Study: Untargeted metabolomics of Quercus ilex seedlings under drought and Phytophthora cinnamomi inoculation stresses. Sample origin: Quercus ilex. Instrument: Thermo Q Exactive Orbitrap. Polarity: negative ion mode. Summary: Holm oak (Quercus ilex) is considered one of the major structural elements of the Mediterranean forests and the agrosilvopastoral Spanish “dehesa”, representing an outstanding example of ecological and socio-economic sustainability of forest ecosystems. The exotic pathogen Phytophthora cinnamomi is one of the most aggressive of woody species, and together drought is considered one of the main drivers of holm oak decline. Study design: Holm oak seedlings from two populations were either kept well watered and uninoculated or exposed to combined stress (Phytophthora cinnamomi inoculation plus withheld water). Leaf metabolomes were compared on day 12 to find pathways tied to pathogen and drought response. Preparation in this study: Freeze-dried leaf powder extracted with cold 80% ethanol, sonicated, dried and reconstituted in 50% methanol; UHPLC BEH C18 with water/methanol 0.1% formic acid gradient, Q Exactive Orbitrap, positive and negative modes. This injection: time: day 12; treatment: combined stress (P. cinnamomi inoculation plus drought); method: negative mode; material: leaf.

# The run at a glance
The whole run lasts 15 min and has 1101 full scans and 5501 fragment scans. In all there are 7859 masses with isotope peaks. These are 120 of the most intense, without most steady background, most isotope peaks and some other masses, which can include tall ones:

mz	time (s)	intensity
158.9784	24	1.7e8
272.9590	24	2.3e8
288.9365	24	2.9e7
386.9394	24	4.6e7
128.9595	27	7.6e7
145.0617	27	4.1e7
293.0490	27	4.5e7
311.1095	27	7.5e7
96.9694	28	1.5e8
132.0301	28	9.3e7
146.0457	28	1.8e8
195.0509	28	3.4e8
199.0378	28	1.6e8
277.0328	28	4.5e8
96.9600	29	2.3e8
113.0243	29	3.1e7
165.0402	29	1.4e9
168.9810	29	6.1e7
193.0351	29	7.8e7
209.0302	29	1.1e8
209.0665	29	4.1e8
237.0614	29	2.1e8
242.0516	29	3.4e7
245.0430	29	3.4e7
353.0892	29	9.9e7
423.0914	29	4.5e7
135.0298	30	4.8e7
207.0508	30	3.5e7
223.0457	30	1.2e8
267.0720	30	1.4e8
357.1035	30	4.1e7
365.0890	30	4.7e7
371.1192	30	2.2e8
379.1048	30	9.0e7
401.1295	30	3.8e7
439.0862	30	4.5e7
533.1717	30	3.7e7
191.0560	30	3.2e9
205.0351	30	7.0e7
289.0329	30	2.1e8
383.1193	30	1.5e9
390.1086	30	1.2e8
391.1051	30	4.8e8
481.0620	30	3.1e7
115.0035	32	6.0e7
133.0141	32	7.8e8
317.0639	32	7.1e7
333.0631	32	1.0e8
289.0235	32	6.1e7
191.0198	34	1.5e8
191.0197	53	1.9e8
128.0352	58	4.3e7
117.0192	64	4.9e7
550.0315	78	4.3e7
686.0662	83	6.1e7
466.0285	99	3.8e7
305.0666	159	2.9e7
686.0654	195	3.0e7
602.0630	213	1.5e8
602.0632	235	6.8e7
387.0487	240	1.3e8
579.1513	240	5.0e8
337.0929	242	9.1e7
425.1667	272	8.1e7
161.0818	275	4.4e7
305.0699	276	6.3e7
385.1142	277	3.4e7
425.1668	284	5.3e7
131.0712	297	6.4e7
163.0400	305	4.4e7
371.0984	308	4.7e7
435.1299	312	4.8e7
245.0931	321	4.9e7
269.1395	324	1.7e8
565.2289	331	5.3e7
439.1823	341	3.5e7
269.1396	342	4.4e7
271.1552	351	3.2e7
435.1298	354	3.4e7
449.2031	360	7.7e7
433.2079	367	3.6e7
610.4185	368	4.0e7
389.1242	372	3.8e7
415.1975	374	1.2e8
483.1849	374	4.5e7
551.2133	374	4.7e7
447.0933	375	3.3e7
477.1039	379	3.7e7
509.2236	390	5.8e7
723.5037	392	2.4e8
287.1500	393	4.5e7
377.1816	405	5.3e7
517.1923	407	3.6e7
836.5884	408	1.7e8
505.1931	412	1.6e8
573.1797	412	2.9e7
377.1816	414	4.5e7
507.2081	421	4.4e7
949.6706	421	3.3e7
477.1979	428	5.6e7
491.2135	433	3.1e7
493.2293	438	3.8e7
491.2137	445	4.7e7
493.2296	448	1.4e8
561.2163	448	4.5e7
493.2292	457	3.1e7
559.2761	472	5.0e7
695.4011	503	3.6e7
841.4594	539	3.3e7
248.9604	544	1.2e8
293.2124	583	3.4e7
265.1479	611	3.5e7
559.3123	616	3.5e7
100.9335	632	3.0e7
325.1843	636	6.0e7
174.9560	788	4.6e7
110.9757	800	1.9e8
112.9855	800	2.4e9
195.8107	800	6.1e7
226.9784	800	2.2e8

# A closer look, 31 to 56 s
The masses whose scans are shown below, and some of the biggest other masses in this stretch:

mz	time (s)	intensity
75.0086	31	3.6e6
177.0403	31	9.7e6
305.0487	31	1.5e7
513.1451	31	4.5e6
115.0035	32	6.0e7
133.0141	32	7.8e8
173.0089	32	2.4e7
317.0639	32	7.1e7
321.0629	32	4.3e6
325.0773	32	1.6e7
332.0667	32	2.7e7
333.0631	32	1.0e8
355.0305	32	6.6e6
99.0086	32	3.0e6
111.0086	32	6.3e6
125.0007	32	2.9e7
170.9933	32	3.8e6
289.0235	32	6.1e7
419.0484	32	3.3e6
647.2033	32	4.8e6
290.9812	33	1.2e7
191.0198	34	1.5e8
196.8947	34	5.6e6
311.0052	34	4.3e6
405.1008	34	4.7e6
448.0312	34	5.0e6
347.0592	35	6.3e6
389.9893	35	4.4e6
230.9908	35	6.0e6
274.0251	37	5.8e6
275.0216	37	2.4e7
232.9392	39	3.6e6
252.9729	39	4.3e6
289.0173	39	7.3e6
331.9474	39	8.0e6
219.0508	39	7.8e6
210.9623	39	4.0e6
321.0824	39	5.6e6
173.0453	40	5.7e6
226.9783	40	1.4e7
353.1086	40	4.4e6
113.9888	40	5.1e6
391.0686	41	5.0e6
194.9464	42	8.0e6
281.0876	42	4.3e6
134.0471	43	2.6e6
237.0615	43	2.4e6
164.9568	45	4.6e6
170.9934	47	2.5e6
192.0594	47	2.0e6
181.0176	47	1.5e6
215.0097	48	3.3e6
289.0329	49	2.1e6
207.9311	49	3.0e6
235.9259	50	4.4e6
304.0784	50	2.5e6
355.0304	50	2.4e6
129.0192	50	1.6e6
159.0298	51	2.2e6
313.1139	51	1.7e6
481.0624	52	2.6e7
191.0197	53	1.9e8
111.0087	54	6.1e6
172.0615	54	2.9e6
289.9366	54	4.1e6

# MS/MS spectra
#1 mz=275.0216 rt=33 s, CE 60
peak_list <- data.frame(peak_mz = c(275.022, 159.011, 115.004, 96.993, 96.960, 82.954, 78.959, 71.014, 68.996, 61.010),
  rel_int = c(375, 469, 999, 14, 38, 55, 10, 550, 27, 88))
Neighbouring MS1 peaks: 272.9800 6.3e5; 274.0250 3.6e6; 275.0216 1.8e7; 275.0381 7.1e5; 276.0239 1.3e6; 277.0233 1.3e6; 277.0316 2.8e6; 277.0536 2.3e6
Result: By mass alone: 115.004 C4H3O4-, 71.014 C3H3O2-. Formula: undetermined. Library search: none.

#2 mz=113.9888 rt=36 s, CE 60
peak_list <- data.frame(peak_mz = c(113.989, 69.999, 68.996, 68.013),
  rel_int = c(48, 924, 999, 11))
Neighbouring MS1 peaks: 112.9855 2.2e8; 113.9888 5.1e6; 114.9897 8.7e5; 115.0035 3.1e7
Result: [M-H]- of C2HF3O2, probably Trifluoroacetic acid, O=C(O)C(F)(F)F. Class: Carboxylic acids and derivatives. The selected precursor is its M+1 isotope peak.

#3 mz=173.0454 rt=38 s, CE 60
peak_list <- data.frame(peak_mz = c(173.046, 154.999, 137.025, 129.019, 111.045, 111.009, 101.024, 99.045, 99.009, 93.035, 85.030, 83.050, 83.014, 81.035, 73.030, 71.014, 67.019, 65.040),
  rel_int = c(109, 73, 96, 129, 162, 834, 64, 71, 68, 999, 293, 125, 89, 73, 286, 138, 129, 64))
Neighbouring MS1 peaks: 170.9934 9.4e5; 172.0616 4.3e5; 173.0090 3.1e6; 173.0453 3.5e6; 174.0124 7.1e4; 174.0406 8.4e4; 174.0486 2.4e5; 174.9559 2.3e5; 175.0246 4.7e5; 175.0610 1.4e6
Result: Ion formula C7H9O5-; adduct and structure open.
Annotated peaks: 65.040 C5H5- (loss of C2H4O5) | 67.019 C4H3O- (loss of C3H6O4) | 71.014 C3H3O2- (loss of C4H6O3) | 73.030 C3H5O2- (loss of C4H4O3) | 81.035 C5H5O- (loss of C2H4O4) | 83.014 C4H3O2- (loss of C3H6O3) | 83.050 C5H7O- (loss of C2H2O4) | 85.030 C4H5O2- (loss of C3H4O3) | 93.035 C6H5O- (loss of CH4O4) | 99.009 C4H3O3- (loss of C3H6O2) | 99.045 C5H7O2- (loss of C2H2O3) | 101.024 C4H5O3- (loss of C3H4O2) | 111.009 C5H3O3- (loss of C2H6O2) | 111.045 C6H7O2- (loss of CH2O3) | 129.019 C5H5O4- (loss of C2H4O) | 137.025 C7H5O3- (loss of 2 H2O) | 173.046 precursor

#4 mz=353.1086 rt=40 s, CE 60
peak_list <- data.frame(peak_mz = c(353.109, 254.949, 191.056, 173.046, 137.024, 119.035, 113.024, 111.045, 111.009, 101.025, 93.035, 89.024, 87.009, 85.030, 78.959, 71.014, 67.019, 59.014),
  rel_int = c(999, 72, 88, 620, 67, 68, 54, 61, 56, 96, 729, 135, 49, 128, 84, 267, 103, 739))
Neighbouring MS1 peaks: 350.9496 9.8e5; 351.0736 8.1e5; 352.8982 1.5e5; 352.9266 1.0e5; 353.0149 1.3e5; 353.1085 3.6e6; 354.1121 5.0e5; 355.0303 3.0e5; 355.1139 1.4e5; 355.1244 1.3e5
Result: Likely formula C13H22O11 ([M-H]-, ion C13H21O11-). Class: Organooxygen compounds.
Chance of each structure for C13H22O11 [M-H]-: O=C(O)C1(O)CC(O)C(OC2OC(CO)C(O)C(O)C2O)C(O)C1 (in silico) (0.08) | O=C(O)C1(OC2OC(CO)C(O)C(O)C2O)CC(O)C(O)C(O)C1 (in silico) (0.05) | O=C(O)C1(O)CC(O)C(O)C(OC2OC(CO)C(O)C(O)C2O)C1 (in silico) (0.03) | other (0.84)
Annotated peaks: 59.014 C2H3O2- | 67.019 C4H3O- | 71.014 C3H3O2- | 85.030 C4H5O2- | 87.009 C3H3O3- | 89.024 C3H5O3- | 93.035 C6H5O- | 101.025 C4H5O3- | 111.009 C5H3O3- | 111.045 C6H7O2- | 113.024 C5H5O3- | 119.035 C4H7O4- | 137.024 C7H5O3- | 173.046 C7H9O5- (loss of C6H12O6) | 191.056 C7H11O6- (loss of C6H10O5) | 353.109 precursor

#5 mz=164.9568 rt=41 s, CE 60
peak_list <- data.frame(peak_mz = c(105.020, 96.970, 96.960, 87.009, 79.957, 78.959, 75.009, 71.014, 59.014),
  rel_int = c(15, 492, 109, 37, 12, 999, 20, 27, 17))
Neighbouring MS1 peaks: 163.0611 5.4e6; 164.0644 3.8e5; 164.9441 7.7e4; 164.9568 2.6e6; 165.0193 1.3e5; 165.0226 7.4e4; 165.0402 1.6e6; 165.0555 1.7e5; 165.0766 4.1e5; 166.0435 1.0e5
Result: Likely formula CH5O6P ([M+Na-2H]-, ion CH3NaO6P-). Another ion of the same compound would help confirm this. The spectrum may be mixed.
Annotated peaks: 78.959 O3P- (loss of CH3NaO3) | 96.970 H2O4P- (loss of CHNaO2)

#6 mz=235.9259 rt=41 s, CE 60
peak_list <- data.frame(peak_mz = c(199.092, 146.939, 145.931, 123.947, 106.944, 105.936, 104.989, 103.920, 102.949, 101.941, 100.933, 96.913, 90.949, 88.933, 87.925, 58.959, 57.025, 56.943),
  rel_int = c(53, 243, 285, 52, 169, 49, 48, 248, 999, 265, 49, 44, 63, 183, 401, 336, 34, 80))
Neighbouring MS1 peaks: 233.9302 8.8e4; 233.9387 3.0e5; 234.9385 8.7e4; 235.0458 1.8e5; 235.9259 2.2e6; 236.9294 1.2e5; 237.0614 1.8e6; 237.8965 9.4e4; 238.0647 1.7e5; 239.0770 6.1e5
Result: Reads as inorganic or metal-containing ion.

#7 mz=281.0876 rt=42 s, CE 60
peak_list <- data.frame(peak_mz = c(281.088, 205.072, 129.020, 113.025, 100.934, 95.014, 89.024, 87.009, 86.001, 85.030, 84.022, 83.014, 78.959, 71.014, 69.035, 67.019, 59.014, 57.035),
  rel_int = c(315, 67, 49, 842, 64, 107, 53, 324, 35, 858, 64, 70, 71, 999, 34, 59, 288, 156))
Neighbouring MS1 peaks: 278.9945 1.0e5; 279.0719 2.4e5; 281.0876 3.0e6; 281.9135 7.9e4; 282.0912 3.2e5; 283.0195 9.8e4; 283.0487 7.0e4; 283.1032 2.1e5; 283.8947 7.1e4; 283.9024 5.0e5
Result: Likely formula C10H18O9 ([M-H]-, ion C10H17O9-).
Annotated peaks: 57.035 C3H5O- | 59.014 C2H3O2- | 67.019 C4H3O- | 71.014 C3H3O2- | 83.014 C4H3O2- (loss of C6H14O7) | 85.030 C4H5O2- (loss of C6H12O7) | 87.009 C3H3O3- (loss of C7H14O6) | 89.024 C3H5O3- (loss of C7H12O6) | 95.014 C5H3O2- | 113.025 C5H5O3- (loss of C5H12O6) | 129.020 C5H5O4- (loss of C5H12O5) | 205.072 C8H13O6- (loss of C2H4O3) | 281.088 precursor

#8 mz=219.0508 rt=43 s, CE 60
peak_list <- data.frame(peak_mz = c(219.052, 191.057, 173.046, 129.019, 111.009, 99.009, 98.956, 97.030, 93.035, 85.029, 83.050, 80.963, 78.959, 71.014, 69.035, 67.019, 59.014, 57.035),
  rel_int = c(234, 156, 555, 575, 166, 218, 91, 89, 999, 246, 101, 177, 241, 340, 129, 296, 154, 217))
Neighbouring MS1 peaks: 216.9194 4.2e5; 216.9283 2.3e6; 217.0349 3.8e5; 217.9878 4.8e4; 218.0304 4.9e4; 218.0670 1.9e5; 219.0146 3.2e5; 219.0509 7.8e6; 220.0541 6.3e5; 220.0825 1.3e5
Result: Ion formula C8H11O7-; adduct and structure open.
Annotated peaks: 57.035 C3H5O- (loss of C5H6O6) | 59.014 C2H3O2- (loss of C6H8O5) | 67.019 C4H3O- (loss of C4H8O6) | 69.035 C4H5O- (loss of C4H6O6) | 71.014 C3H3O2- (loss of C5H8O5) | 83.050 C5H7O- (loss of C3H4O6) | 85.029 C4H5O2- (loss of C4H6O5) | 93.035 C6H5O- (loss of C2H6O6) | 97.030 C5H5O2- (loss of C3H6O5) | 99.009 C4H3O3- (loss of C4H8O4) | 111.009 C5H3O3- (loss of C3H8O4) | 129.019 C5H5O4- (loss of C3H6O3) | 173.046 C7H9O5- (loss of CH2O2) | 191.057 C7H11O6- (loss of CO) | 219.052 precursor

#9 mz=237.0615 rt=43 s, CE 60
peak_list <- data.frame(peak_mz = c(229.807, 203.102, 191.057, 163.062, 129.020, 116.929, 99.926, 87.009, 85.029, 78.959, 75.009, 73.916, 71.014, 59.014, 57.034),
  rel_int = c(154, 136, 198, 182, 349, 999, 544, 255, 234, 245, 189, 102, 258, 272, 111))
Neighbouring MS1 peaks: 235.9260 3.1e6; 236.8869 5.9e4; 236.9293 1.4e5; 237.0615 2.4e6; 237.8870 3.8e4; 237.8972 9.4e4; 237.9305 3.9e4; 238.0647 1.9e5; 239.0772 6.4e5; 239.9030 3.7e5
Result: Ion formula C8H13O8-; adduct and structure open. Some main peaks are unassigned, so the spectrum may be mixed.

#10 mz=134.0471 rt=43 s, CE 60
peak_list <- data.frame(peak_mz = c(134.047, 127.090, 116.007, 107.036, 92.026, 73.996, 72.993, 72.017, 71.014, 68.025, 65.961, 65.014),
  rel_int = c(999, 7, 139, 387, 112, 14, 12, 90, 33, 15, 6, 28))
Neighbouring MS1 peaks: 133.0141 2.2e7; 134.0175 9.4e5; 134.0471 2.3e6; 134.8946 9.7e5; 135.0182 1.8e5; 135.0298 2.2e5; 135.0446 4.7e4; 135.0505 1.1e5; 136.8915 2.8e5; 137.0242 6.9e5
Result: [M-H]- of C5H5N5: Adenine, Nc1nc[nH]c2ncnc1-2.
Chance of each structure for C5H5N5 [M-H]-: Adenine, Nc1nc[nH]c2ncnc1-2 (0.90) | other (0.10)
Annotated peaks: 65.014 C3HN2- (loss of C2H3N3) | 92.026 C4H2N3- (loss of CH2N2) | 107.036 C4H3N4- (loss of HCN) | 134.047 precursor

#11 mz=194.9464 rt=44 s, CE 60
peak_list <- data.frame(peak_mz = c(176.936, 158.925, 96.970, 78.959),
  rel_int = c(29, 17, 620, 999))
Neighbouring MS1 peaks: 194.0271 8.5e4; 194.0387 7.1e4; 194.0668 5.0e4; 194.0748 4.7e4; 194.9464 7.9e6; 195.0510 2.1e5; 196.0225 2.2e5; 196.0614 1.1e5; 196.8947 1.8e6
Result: Reads as inorganic or metal-containing ion.

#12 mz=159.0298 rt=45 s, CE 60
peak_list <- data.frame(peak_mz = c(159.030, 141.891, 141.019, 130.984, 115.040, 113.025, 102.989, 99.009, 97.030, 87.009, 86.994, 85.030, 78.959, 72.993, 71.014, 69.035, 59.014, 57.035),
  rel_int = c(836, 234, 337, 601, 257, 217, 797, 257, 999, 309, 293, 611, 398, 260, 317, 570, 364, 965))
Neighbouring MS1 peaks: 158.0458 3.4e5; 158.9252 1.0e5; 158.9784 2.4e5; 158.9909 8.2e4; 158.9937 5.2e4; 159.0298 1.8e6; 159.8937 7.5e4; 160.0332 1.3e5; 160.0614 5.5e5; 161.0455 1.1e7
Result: Ion formula C6H7O5-; adduct and structure open.
Annotated peaks: 57.035 C3H5O- (loss of C3H2O4) | 59.014 C2H3O2- (loss of C4H4O3) | 69.035 C4H5O- (loss of C2H2O4) | 71.014 C3H3O2- (loss of C3H4O3) | 72.993 C2HO3- (loss of C4H6O2) | 85.030 C4H5O2- (loss of C2H2O3) | 87.009 C3H3O3- (loss of C3H4O2) | 97.030 C5H5O2- (loss of CH2O3) | 99.009 C4H3O3- (loss of C2H4O2) | 113.025 C5H5O3- (loss of CH2O2) | 115.040 C5H7O3- (loss of CO2) | 141.019 C6H5O4- (loss of H2O) | 159.030 precursor

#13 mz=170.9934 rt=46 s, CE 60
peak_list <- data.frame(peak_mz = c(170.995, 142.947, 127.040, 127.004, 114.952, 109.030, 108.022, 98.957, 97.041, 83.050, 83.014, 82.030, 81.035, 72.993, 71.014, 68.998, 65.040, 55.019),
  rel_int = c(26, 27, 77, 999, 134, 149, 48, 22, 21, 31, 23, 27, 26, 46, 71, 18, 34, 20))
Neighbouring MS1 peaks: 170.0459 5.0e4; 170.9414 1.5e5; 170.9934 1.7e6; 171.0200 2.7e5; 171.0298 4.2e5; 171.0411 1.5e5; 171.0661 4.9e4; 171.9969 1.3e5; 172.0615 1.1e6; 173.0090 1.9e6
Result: Likely formula C6H4O6 ([M-H]-, ion C6H3O6-).
Chance of each structure for C6H4O6 [M-H]-: 4,5-dihydroxy-6-oxopyran-2-carboxylic acid, O=C(O)c1cc(O)c(O)c(=O)o1 (0.26) | 6-hydroxy-2,3,4,5-tetraoxohexanal, O=CC(=O)C(=O)C(=O)C(=O)CO (0.13) | 4,5-dihydroxy-6-oxopyran-3-carboxylic acid, O=C(O)c1coc(=O)c(O)c1O (0.10) | other (0.51)
Annotated peaks: 71.014 C3H3O2- (loss of C3O4) | 72.993 C2HO3- (loss of C4H2O3) | 127.004 C5H3O4- (loss of CO2) | 170.995 precursor

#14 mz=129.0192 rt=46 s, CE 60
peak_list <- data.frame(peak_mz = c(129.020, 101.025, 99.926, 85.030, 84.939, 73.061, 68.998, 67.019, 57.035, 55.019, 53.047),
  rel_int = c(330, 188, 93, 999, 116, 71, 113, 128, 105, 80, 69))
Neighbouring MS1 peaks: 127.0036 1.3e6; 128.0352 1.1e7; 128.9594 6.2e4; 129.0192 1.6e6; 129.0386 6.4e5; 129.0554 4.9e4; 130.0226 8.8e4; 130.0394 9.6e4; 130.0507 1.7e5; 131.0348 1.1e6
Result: Ion formula C5H5O4-; adduct and structure open.
Annotated peaks: 55.019 C3H3O- (loss of C2H2O3) | 57.035 C3H5O- (loss of C2O3) | 67.019 C4H3O- (loss of CH2O3) | 68.998 C3HO2- (loss of C2H4O2) | 85.030 C4H5O2- (loss of CO2) | 101.025 C4H5O3- (loss of CO) | 129.020 precursor

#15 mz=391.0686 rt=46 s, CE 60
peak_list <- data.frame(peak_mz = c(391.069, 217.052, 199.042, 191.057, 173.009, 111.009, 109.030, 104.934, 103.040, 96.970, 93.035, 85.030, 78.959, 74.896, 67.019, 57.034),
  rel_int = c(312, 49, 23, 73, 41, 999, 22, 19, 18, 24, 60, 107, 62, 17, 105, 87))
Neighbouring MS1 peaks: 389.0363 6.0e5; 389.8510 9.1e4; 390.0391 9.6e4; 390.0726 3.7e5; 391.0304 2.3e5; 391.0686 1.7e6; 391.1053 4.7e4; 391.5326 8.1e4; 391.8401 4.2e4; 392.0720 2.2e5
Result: By mass alone: 111.009 C5H3O3-, 93.035 C6H5O-, 85.030 C4H5O2-, 67.019 C4H3O-, 57.034 C3H5O-. Formula: undetermined. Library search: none.

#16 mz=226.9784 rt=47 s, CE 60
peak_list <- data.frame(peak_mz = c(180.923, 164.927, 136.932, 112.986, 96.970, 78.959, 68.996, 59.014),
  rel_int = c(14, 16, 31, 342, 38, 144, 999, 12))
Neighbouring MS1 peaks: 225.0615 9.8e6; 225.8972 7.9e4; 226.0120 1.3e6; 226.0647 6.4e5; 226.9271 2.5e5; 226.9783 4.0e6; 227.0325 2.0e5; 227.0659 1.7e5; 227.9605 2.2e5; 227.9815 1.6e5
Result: Ion formula C4HF6O4-; adduct and structure open. Class: Carboxylic acids and derivatives.
Annotated peaks: 68.996 CF3- (loss of C3HF3O4) | 112.986 C2F3O2- (loss of C2HF3O2)

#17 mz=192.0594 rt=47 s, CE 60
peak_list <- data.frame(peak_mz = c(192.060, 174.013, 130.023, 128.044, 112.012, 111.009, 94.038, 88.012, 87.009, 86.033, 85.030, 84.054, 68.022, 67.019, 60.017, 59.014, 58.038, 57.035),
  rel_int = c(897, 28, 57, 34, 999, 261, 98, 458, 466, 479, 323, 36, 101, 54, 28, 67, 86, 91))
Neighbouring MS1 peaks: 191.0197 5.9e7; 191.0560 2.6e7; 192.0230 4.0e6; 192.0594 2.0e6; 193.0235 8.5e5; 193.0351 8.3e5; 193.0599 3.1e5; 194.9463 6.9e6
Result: Ion formula C7H11O6-; adduct and structure open. The selected precursor is its M+1 isotope peak. The spectrum may be mixed.

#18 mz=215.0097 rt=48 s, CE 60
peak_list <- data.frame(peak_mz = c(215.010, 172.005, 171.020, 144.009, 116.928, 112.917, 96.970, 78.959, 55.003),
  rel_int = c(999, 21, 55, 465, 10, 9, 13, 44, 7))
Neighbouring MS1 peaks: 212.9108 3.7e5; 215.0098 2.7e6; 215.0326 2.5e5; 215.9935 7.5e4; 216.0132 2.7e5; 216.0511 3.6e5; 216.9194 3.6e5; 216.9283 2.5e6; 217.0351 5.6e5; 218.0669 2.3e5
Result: Likely formula C10H4N2O4 ([M-H]-, ion C10H3N2O4-).
Chance of each structure for C10H4N2O4 [M-H]-: pyrrolo[3,4-f]isoindole-1,3,5,7-tetrone, O=c1[nH]c(=O)c2cc3c(=O)[nH]c(=O)c3cc12 (0.49) | pyrrolo[3,4-e]isoindole-1,3,6,8-tetrone, O=c1[nH]c(=O)c2c1ccc1c(=O)[nH]c(=O)c12 (0.11) | 3,5-diiminofuro[3,4-f][2]benzofuran-1,7-dione, N=c1oc(=O)c2cc3c(=O)oc(=N)c3cc12 (0.04) | other (0.36)

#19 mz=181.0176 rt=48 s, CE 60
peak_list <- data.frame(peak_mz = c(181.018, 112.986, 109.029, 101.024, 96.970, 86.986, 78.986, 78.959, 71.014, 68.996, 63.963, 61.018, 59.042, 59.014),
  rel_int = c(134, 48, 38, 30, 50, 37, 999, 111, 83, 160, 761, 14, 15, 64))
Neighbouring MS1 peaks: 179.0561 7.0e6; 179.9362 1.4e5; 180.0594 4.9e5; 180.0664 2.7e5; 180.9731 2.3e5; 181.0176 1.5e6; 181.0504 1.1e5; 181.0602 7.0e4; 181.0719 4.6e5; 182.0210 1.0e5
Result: Ion formula probably C5H9O5S-.
Annotated peaks: 59.014 C2H3O2- (loss of C3H6O3S) | 71.014 C3H3O2- (loss of C2H6O3S) | 78.986 CH3O2S- (loss of C4H6O3) | 181.018 precursor

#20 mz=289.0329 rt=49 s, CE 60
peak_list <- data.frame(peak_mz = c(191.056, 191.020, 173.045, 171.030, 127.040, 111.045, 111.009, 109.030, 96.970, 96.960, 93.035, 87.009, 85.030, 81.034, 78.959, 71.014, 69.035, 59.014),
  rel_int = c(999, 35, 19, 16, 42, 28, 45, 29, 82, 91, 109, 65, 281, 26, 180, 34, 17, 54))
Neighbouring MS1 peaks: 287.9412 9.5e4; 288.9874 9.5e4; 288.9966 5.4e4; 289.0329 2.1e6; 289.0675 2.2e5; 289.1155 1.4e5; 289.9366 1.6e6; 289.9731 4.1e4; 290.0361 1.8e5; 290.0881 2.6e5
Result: Likely formula C7H15O10P ([M-H]-, ion C7H14O10P-).
Chance of each structure for C7H15O10P [M-H]-: O=C(O)C(O)CC(O)C(O)C(O)COP(=O)(O)O (in silico) (0.07) | CC(O)(C(=O)O)C(O)C(O)C(O)COP(=O)(O)O (in silico) (0.05) | other (0.88)
Annotated peaks: 59.014 C2H3O2- | 78.959 O3P- | 85.030 C4H5O2- | 87.009 C3H3O3- | 93.035 C6H5O- | 96.970 H2O4P- (loss of C7H12O6) | 111.009 C5H3O3- | 127.040 C6H7O3- | 191.056 C7H11O6- (loss of H3PO4)

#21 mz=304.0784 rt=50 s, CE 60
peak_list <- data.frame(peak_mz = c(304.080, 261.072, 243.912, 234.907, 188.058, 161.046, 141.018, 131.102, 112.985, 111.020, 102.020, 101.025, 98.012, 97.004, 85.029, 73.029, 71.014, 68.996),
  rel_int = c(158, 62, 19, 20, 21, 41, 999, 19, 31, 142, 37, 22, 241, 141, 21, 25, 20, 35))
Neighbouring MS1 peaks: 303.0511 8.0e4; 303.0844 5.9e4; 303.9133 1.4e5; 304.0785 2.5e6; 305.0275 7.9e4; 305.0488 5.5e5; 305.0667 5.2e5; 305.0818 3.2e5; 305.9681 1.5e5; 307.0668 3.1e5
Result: Ion formula probably C10H14N3O8-.
Annotated peaks: 97.004 C3HN2O2- | 98.012 C3H2N2O2-• | 111.020 C4H3N2O2- (loss of C6H11NO6) | 141.018 C4H3N3O3-• | 161.046 C6H9O5- (loss of C4H5N3O3) | 261.072 C9H13N2O7- (loss of HNCO) | 304.080 precursor

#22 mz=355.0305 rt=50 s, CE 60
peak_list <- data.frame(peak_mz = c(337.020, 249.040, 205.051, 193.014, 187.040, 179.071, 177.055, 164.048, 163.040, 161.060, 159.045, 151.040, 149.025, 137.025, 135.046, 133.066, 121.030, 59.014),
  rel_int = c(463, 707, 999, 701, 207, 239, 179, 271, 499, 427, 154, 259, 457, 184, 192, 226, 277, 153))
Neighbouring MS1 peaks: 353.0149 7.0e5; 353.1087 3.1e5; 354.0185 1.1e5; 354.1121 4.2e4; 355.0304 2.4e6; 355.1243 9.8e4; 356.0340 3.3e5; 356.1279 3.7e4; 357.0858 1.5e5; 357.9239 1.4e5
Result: Neutral formula C14H12O11 ([M-H]-); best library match Chebulic acid, SMILES O=C(O)CC(C(=O)O)C1c2c(cc(O)c(O)c2O)C(=O)OC1C(=O)O.
Annotated peaks: 121.030 C7H5O2- | 135.046 C8H7O2- | 137.025 C7H5O3- | 149.025 C8H5O3- | 151.040 C8H7O3- | 159.045 C10H7O2- (loss of C4H4O9) | 161.060 C10H9O2- (loss of C4H2O9) | 163.040 C9H7O3- (loss of C5H4O8) | 164.048 C9H8O3-• | 177.055 C10H9O3- (loss of C4H2O8) | 187.040 C11H7O3- (loss of C3H4O8) | 193.014 C9H5O5- (loss of C5H6O6) | 205.051 C11H9O4- (loss of C3H2O7) | 249.040 C12H9O6- (loss of C2H2O5) | 337.020 C14H9O10- (loss of H2O)

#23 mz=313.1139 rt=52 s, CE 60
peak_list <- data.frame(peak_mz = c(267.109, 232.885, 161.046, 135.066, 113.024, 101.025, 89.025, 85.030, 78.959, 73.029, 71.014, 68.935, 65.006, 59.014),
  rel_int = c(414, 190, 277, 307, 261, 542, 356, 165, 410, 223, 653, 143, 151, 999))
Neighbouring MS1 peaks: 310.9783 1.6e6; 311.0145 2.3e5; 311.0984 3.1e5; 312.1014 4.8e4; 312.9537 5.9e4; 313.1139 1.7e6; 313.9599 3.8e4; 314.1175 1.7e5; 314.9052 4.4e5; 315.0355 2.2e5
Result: Ion formula C11H21O10-; adduct and structure open.
Annotated peaks: 59.014 C2H3O2- | 71.014 C3H3O2- | 73.029 C3H5O2- | 85.030 C4H5O2- | 89.025 C3H5O3- | 101.025 C4H5O3- | 113.024 C5H5O3- | 135.066 C5H11O4- (loss of C6H10O6) | 161.046 C6H9O5- (loss of C5H12O5) | 267.109 C10H19O8- (loss of CH2O2)

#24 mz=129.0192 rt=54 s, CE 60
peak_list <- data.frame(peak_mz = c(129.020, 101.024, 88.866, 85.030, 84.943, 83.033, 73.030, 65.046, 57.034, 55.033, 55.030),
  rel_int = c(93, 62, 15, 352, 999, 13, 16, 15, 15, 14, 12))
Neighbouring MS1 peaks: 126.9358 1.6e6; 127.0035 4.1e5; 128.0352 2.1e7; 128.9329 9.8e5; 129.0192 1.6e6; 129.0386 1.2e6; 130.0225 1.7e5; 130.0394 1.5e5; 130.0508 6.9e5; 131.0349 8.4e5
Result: Likely formula C5H6O4 ([M-H]-, ion C5H5O4-). Some main peaks are unassigned, so the spectrum may be mixed. The spectrum may be mixed.

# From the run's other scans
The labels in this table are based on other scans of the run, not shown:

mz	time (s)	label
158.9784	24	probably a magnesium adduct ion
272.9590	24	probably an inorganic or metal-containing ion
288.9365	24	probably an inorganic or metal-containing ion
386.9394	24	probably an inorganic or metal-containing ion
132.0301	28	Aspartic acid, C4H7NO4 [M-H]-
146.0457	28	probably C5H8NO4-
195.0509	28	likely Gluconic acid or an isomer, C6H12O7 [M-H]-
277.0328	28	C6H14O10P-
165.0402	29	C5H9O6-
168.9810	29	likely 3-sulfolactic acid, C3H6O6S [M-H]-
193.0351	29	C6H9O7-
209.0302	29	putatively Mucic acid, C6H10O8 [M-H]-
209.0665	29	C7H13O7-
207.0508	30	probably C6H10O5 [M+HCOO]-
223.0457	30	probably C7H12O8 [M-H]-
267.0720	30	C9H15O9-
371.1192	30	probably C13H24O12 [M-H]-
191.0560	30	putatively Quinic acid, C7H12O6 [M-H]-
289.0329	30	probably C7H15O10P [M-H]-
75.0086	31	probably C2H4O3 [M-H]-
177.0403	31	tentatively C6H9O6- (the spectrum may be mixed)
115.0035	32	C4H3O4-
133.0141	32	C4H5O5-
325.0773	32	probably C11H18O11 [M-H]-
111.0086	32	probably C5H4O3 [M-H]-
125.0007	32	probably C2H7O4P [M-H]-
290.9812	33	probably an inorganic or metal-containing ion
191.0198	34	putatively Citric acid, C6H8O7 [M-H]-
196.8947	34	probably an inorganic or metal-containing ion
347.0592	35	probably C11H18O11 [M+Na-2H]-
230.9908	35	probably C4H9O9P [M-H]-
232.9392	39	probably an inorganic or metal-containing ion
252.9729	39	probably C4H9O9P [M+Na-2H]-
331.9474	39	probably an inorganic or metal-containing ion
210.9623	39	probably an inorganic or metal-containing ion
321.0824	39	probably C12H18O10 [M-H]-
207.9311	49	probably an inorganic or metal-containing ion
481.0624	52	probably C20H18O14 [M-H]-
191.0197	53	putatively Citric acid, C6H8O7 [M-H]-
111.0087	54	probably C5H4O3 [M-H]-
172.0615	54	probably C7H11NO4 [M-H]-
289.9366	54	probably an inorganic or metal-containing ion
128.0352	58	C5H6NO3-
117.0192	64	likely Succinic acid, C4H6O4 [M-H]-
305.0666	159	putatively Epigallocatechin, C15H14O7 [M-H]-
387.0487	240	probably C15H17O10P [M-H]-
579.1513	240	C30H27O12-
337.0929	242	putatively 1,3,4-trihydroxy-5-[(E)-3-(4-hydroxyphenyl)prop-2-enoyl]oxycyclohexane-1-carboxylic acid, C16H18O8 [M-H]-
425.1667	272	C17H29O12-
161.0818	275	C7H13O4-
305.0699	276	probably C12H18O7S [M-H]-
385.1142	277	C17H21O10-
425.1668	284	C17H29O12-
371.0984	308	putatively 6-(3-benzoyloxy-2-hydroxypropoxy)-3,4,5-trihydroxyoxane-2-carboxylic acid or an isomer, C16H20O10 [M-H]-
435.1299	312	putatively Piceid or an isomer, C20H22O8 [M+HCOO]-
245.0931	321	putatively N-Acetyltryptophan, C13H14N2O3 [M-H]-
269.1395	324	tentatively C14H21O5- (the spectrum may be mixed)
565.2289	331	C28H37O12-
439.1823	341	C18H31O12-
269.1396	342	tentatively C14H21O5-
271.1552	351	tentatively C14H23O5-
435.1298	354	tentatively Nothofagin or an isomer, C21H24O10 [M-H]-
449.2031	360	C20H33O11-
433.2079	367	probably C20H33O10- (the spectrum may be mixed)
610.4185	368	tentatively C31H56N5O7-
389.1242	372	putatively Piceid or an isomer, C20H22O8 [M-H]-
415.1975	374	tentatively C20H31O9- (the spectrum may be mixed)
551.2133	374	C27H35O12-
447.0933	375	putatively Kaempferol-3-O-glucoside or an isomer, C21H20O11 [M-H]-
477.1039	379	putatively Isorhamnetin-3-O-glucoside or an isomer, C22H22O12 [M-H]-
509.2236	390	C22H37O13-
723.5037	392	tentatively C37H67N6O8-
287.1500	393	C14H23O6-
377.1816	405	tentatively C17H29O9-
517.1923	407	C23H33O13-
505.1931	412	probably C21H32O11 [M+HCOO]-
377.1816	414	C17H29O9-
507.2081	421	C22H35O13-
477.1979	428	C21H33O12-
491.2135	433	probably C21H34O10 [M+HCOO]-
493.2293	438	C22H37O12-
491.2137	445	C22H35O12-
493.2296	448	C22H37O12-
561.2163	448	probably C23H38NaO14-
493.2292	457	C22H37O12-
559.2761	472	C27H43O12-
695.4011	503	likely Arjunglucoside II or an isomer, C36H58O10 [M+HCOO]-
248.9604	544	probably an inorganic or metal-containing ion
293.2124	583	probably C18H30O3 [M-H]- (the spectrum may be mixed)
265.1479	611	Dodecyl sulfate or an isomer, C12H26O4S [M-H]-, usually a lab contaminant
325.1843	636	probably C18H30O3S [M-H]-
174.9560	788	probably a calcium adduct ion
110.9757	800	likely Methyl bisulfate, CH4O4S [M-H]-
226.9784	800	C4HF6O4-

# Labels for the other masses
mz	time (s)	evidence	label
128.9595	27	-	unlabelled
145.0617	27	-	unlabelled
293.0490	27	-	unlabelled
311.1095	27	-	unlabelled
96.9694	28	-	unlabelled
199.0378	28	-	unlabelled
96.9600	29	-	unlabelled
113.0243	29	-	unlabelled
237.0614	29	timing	probably [M+HCOO]- of the molecule that gives 191.0560 (putatively Quinic acid)
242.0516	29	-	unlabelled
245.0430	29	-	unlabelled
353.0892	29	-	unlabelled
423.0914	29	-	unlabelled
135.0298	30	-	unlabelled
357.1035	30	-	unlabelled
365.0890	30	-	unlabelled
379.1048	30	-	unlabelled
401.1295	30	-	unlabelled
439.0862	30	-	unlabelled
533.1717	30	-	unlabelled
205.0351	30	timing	probably [M-H-H2O]- of the molecule that gives 223.0457 (C7H12O8)
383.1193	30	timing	probably [2M-H]- of the molecule that gives 191.0560 (putatively Quinic acid)
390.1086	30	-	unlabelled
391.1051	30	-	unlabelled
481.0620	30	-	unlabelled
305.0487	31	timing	probably [M+CF3COO]- of the molecule that gives 191.0560 (putatively Quinic acid)
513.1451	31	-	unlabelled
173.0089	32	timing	probably [M-H-H2O]- of the molecule that gives 191.0198 (putatively Citric acid)
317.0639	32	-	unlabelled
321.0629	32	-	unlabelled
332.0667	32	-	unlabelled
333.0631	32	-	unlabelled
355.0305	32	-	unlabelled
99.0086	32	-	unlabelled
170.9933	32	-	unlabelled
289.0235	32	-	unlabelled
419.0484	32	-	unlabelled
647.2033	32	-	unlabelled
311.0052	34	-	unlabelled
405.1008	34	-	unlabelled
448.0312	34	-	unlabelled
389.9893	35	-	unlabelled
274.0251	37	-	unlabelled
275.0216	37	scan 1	unlabelled
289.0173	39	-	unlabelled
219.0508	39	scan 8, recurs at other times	C8H11O7- (perhaps background, or a peak's tail)
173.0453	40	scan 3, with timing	C7H9O5-, probably an in-source fragment of the molecule that gives 353.1086 (C13H22O11)
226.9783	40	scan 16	C4HF6O4-
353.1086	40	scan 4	probably C13H22O11 [M-H]-
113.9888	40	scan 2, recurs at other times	perhaps an isotope peak of C2F3O2- (perhaps background, or a peak's tail)
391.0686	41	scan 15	unlabelled
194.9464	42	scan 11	probably an inorganic or metal-containing ion
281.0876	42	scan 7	probably C10H18O9 [M-H]-
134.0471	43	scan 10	Adenine, C5H5N5 [M-H]-
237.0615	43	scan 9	probably C8H13O8- (the spectrum may be mixed)
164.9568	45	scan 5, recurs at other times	probably CH5O6P [M+Na-2H]- (the spectrum may be mixed) (perhaps background, or a peak's tail)
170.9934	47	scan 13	probably C6H4O6 [M-H]-
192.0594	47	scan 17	perhaps an isotope peak of C7H11O6-
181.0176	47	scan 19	tentatively C5H9O5S-
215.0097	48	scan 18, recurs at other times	probably C10H4N2O4 [M-H]- (perhaps background, or a peak's tail)
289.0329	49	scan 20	probably C7H15O10P [M-H]-
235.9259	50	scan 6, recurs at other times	probably an inorganic or metal-containing ion (perhaps background, or a peak's tail)
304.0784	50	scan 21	tentatively C10H14N3O8-
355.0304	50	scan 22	putatively Chebulic acid, C14H12O11 [M-H]-
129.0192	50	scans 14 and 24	probably C5H6O4 [M-H]- (the spectrum may be mixed)
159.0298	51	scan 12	C6H7O5-
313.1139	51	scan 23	C11H21O10-
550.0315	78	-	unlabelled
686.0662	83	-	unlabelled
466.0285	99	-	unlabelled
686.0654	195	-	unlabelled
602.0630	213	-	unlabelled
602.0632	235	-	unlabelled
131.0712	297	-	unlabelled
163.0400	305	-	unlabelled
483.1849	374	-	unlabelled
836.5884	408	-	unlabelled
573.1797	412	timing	probably [M+HCOO+HCOONa]- of the molecule that gives 505.1931 (C21H32O11)
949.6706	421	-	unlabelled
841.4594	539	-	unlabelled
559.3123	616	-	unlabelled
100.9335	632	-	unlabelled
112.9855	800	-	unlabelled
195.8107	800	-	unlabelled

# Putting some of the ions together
- At 30 s, 2 masses probably come from one molecule, C7H12O8: 223.0457 [M-H]- and 205.0351 [M-H-H2O]-.
- At 30 s, 4 masses probably come from one molecule, putatively Quinic acid (C7H12O6): 191.0560 [M-H]-, 237.0614 [M+HCOO]-, 305.0487 [M+CF3COO]- and 383.1193 [2M-H]-.
- At 34 s, 2 masses probably come from one molecule, putatively Citric acid (C6H8O7): 191.0198 [M-H]- and 173.0089 [M-H-H2O]-.
- At 40 s, 2 masses probably come from one molecule, C13H22O11: 353.1086 [M-H]- and 173.0453 fragment.
- At 412 s, 2 masses probably come from one molecule, C21H32O11: 505.1931 [M+HCOO]- and 573.1797 [M+HCOO+HCOONa]-.